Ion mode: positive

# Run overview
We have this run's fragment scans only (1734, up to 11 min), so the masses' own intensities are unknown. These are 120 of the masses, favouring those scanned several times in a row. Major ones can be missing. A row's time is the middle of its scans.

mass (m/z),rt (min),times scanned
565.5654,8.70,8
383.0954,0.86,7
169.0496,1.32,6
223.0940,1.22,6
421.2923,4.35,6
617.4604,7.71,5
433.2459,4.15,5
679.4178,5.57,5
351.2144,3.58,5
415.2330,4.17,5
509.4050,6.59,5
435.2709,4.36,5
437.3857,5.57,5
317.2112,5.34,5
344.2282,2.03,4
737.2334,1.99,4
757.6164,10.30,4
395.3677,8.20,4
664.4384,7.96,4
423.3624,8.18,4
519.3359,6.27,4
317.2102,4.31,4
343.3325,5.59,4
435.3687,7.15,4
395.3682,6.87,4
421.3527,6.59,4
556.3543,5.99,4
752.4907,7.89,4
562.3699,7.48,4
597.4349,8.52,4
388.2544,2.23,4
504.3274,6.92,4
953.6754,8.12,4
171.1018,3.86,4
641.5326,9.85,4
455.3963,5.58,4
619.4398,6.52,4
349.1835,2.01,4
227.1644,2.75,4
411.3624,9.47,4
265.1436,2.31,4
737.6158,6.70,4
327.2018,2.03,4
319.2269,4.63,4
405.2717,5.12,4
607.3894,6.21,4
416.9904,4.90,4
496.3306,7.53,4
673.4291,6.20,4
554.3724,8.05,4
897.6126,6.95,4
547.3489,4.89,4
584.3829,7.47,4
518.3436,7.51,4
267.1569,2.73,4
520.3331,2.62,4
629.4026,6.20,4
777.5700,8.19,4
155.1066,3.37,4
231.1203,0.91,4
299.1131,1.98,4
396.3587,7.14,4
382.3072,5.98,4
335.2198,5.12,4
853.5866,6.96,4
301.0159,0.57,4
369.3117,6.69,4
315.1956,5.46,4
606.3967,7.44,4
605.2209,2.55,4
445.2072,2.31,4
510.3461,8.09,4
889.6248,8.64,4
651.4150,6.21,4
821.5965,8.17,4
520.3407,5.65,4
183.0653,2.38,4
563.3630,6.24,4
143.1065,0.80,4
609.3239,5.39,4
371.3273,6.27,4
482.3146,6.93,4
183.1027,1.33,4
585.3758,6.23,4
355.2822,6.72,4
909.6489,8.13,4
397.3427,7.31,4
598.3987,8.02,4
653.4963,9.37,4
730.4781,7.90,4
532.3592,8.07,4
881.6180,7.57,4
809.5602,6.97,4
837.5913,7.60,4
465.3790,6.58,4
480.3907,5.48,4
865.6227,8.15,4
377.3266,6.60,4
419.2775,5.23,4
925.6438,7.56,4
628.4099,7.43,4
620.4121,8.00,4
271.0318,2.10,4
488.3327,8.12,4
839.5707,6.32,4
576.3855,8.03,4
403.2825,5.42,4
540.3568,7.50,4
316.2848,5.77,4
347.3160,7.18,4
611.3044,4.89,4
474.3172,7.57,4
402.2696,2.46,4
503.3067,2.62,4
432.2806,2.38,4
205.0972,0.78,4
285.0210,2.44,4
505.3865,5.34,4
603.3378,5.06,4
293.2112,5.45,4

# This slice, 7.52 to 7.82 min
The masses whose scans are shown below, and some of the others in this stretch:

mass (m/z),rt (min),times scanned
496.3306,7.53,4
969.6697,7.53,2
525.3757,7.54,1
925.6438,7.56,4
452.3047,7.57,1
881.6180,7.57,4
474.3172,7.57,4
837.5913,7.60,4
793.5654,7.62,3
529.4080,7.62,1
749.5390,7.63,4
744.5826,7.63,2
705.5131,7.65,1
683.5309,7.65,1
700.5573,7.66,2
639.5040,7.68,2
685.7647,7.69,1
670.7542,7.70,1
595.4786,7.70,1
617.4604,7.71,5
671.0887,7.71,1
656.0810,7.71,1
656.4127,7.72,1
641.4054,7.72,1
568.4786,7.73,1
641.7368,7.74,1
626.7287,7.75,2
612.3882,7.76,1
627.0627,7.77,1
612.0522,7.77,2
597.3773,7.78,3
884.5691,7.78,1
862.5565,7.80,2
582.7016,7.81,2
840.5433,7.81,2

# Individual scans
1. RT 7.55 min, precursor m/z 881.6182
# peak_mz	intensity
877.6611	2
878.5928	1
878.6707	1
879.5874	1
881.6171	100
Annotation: Tentative composition C44H90NaO15+. Another ion of the same compound would help confirm this.

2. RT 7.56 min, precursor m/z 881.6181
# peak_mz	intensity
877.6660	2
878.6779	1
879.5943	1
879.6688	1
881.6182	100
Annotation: Tentative composition C44H90NaO15+. Another ion of the same compound would help confirm this.

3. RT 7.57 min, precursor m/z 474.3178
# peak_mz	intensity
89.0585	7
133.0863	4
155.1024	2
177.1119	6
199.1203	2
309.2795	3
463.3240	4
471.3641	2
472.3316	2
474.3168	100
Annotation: Not annotated.

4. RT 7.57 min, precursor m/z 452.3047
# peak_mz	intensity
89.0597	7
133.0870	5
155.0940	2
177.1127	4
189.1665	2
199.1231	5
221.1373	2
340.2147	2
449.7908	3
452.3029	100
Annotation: Fragments with one fitting formula: 89.0597 C4H9O2+. Often a marker: 89.0597 (polyethylene glycol unit); isomers are possible.

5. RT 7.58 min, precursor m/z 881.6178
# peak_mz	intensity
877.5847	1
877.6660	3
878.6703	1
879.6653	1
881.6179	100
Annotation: Tentative composition C44H90NaO15+. Another ion of the same compound would help confirm this.

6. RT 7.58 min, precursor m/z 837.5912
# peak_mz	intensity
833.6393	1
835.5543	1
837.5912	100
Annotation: Tentative composition C42H86NaO14+. Another ion of the same compound would help confirm this.

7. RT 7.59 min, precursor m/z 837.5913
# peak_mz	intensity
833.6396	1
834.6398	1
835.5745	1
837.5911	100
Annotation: Tentative composition C42H86NaO14+. Another ion of the same compound would help confirm this.

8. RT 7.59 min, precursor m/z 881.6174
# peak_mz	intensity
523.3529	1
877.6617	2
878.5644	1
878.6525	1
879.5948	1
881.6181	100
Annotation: Tentative composition C44H90NaO15+. Another ion of the same compound would help confirm this.

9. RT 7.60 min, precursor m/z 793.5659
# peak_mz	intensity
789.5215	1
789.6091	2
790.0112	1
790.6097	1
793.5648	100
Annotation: Tentative composition C40H82NaO13+. Another ion of the same compound would help confirm this.

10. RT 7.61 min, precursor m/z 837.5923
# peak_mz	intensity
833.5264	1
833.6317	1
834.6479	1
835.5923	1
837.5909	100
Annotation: Tentative composition C42H86NaO14+. Another ion of the same compound would help confirm this.

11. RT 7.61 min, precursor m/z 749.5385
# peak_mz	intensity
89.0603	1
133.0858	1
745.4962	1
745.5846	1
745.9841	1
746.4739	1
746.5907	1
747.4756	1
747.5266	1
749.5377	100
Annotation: Tentative composition C38H78NaO12+. Another ion of the same compound would help confirm this.

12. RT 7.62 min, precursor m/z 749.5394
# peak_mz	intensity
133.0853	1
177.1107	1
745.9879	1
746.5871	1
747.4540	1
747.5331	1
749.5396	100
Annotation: Tentative composition C38H78NaO12+. Another ion of the same compound would help confirm this.

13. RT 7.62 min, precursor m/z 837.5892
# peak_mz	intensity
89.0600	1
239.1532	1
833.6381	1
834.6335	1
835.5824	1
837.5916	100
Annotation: Tentative composition C42H86NaO14+. Another ion of the same compound would help confirm this.

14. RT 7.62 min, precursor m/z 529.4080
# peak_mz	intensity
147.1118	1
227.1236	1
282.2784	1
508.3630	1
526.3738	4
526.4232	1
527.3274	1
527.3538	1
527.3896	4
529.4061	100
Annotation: Tentative composition C28H58NaO7+. Another ion of the same compound would help confirm this.

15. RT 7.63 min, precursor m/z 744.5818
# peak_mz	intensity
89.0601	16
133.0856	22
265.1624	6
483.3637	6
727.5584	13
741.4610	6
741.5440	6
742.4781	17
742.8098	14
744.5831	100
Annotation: Likely formula C38H78O12 ([M+NH4]+, ion C38H82NO12+).

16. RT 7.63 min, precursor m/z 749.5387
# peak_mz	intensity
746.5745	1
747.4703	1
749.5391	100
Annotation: Comes out with scan 15, and the two masses fit one molecule, C38H78O12, as [M+NH4]+ there and [M+Na]+ here. So this ion is probably C38H78NaO12+.

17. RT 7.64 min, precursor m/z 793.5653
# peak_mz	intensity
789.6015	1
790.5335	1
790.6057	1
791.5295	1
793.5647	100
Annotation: The ion is C40H82NaO13+. Another ion of the same compound would help confirm this.

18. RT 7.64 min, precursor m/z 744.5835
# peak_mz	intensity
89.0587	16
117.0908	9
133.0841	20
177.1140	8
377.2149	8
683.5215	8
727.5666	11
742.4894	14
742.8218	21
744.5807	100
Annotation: Tentative composition C38H82NO12+. This scan alone may not settle the call.

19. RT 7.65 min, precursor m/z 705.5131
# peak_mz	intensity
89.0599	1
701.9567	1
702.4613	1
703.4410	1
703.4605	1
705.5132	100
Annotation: Tentative composition C36H74NaO11+. Another ion of the same compound would help confirm this.

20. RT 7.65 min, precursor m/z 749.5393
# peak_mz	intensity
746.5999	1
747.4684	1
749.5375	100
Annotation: Comes out with scan 15, and together they fit one molecule, C38H78O12, as [M+NH4]+ there and [M+Na]+ here. The ion is then C38H78NaO12+.

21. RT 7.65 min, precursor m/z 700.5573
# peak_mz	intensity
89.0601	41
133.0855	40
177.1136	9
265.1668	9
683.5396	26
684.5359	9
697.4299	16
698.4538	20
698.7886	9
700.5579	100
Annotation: Tentative composition C36H78NO11+. This scan alone may not settle the call.

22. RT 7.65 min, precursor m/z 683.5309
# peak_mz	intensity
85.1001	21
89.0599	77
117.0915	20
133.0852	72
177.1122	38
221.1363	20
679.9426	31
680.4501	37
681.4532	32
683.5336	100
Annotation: Tentative composition C36H75O11+. This scan alone may not settle the call.

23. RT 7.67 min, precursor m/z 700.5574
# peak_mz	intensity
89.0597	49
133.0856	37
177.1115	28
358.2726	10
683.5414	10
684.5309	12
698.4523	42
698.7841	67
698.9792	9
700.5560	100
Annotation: Tentative composition C36H78NO11+.

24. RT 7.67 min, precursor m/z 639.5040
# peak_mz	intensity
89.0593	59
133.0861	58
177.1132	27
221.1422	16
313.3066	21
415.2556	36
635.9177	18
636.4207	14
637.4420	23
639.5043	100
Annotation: Likely formula C34H70O10 ([M+H]+, ion C34H71O10+).

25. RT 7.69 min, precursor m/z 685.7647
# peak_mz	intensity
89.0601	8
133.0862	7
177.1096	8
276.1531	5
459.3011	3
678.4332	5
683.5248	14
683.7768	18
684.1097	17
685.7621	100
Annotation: Fragments with one fitting formula: 89.0601 C4H9O2+. Often a marker: 89.0601 (polyethylene glycol unit); isomers are possible.

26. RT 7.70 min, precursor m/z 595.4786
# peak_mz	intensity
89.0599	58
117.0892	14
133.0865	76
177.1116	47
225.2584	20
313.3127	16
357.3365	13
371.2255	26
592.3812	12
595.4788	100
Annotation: Likely formula C32H66O9 ([M+H]+, ion C32H67O9+). Estimated probability 0.79. Likely class: Organooxygen compounds.
Candidates for C32H66O9 [M+H]+, with the chance of each: CCCCCCCCCCCCCCCCOCCOCCOCCOCCOCCOCCOCCOCCO 48%; CC(C)(C)OCCCCCCCCCCCCCCOCCOCCOCCOCCOCCOCCOCCO 4%; CCCCCCCCCCCCCCCCC(O)COCCOCCOCCOCCOCCOCCOCCO 4%; other 44%
Assigned peaks: 225.2584 C16H33+; 357.3365 C22H45O3+; 371.2255 C16H35O9+; 595.4788 precursor

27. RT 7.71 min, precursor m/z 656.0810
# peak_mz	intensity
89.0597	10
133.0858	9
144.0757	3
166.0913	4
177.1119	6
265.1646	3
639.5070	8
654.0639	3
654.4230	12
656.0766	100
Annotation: Fragments with one fitting formula: 89.0597 C4H9O2+. Often a marker: 89.0597 (polyethylene glycol unit); isomers are possible.

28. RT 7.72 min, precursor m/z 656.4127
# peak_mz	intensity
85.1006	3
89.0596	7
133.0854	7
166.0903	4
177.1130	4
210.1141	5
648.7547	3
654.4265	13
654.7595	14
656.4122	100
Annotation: Fragments with one fitting formula: 89.0596 C4H9O2+, 85.1006 C6H13+. Often a marker: 89.0596 (polyethylene glycol unit); isomers are possible.

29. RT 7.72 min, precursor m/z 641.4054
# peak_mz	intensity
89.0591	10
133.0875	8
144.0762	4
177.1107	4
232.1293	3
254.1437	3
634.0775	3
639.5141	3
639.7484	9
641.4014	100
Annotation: Tentative composition C36H58NaO8+. This scan alone may not settle the call.

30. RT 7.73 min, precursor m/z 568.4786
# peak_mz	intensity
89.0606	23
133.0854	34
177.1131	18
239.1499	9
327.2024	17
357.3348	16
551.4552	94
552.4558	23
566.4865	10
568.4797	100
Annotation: Tentative composition C30H66NO8+. Another ion of the same compound would help confirm this.

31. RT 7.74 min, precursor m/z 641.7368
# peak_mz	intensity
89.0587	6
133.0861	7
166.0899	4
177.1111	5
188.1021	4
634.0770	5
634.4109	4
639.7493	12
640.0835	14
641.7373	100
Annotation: Unassigned.

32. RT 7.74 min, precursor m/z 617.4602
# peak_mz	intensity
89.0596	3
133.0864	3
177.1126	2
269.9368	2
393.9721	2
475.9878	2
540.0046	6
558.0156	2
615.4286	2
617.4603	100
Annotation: Elutes with scan 26, and together they fit one molecule, C32H66O9, as [M+H]+ there and [M+Na]+ here. So this ion is probably C32H66NaO9+.

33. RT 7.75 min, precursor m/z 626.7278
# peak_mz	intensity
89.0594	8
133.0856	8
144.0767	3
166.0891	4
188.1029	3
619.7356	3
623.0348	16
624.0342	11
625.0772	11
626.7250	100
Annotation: Fragments with one fitting formula: 144.0767 C5H10N3O2+, 89.0594 C4H9O2+. Often a marker: 89.0594 (polyethylene glycol unit); isomers are possible.

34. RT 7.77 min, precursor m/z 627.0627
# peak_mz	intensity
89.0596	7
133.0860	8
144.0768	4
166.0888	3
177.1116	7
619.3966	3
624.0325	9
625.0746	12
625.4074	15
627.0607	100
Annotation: Fragments with one fitting formula: 144.0768 C5H10N3O2+, 89.0596 C4H9O2+. Often a marker: 89.0596 (polyethylene glycol unit); isomers are possible.

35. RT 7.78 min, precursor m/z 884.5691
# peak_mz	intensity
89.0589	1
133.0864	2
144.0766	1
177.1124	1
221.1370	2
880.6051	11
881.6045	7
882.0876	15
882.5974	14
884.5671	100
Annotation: Fragments with one fitting formula: 144.0766 C5H10N3O2+, 89.0589 C4H9O2+.

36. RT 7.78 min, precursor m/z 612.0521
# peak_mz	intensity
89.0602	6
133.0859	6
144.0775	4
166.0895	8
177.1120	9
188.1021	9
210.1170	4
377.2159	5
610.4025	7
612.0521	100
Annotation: Fragments with one fitting formula: 89.0602 C4H9O2+. Often a marker: 89.0602 (polyethylene glycol unit); isomers are possible.

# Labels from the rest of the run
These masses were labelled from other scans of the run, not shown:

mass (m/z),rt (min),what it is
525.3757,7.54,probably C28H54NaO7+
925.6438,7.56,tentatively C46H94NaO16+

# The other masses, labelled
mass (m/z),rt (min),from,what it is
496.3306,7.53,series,"likely an ethoxylated polymer, in a series 44.026 Da apart in neutral mass"
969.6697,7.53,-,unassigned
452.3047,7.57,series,"likely an ethoxylated polymer, in a series 44.026 Da apart in neutral mass"
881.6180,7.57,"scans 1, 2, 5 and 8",tentatively C44H90NaO15+
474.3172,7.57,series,"likely an ethoxylated polymer, in a series 44.026 Da apart in neutral mass"
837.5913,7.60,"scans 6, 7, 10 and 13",tentatively C42H86NaO14+
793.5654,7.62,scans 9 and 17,tentatively C40H82NaO13+
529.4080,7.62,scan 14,tentatively C28H58NaO7+
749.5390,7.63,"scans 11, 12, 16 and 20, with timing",probably [M+Na]+ of the molecule that gives 744.5826 (C38H78O12)
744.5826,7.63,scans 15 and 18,probably C38H78O12 [M+NH4]+
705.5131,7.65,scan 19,tentatively C36H74NaO11+
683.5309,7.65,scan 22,tentatively C36H75O11+
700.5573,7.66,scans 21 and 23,tentatively C36H78NO11+
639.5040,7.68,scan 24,probably C34H70O10 [M+H]+
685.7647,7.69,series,"likely an ethoxylated polymer, in a series 44.026 Da apart in neutral mass"
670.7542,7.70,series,"likely an ethoxylated polymer, in a series 44.026 Da apart in neutral mass"
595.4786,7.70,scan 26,probably C32H66O9 [M+H]+
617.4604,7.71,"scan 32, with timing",probably [M+Na]+ of the molecule that gives 595.4786 (C32H66O9)
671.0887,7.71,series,"likely an ethoxylated polymer, in a series 44.026 Da apart in neutral mass"
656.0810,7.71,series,"likely an ethoxylated polymer, in a series 44.026 Da apart in neutral mass"
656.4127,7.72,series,"likely an ethoxylated polymer, in a series 44.026 Da apart in neutral mass"
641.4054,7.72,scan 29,"tentatively C36H58NaO8+, in a PEG-type series, so probably a contaminant"
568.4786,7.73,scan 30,tentatively C30H66NO8+
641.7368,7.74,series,"likely an ethoxylated polymer, in a series 44.026 Da apart in neutral mass"
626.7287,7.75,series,"likely an ethoxylated polymer, in a series 44.026 Da apart in neutral mass"
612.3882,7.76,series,"likely an ethoxylated polymer, in a series 44.026 Da apart in neutral mass"
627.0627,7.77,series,"likely an ethoxylated polymer, in a series 44.026 Da apart in neutral mass"
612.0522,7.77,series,"likely an ethoxylated polymer, in a series 44.026 Da apart in neutral mass"
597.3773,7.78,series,"likely an ethoxylated polymer, in a series 44.026 Da apart in neutral mass"
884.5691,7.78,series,"likely an ethoxylated polymer, in a series 44.026 Da apart in neutral mass"
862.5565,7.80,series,"likely an ethoxylated polymer, in a series 44.026 Da apart in neutral mass"
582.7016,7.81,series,"likely an ethoxylated polymer, in a series 44.026 Da apart in neutral mass"
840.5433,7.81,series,"likely an ethoxylated polymer, in a series 44.026 Da apart in neutral mass"

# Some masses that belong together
- At 7.63 min, 2 masses probably come from one molecule, C38H78O12: 744.5826 [M+NH4]+ and 749.5390 [M+Na]+.
- At 7.70 min, 2 masses probably come from one molecule, C32H66O9: 595.4786 [M+H]+ and 617.4604 [M+Na]+.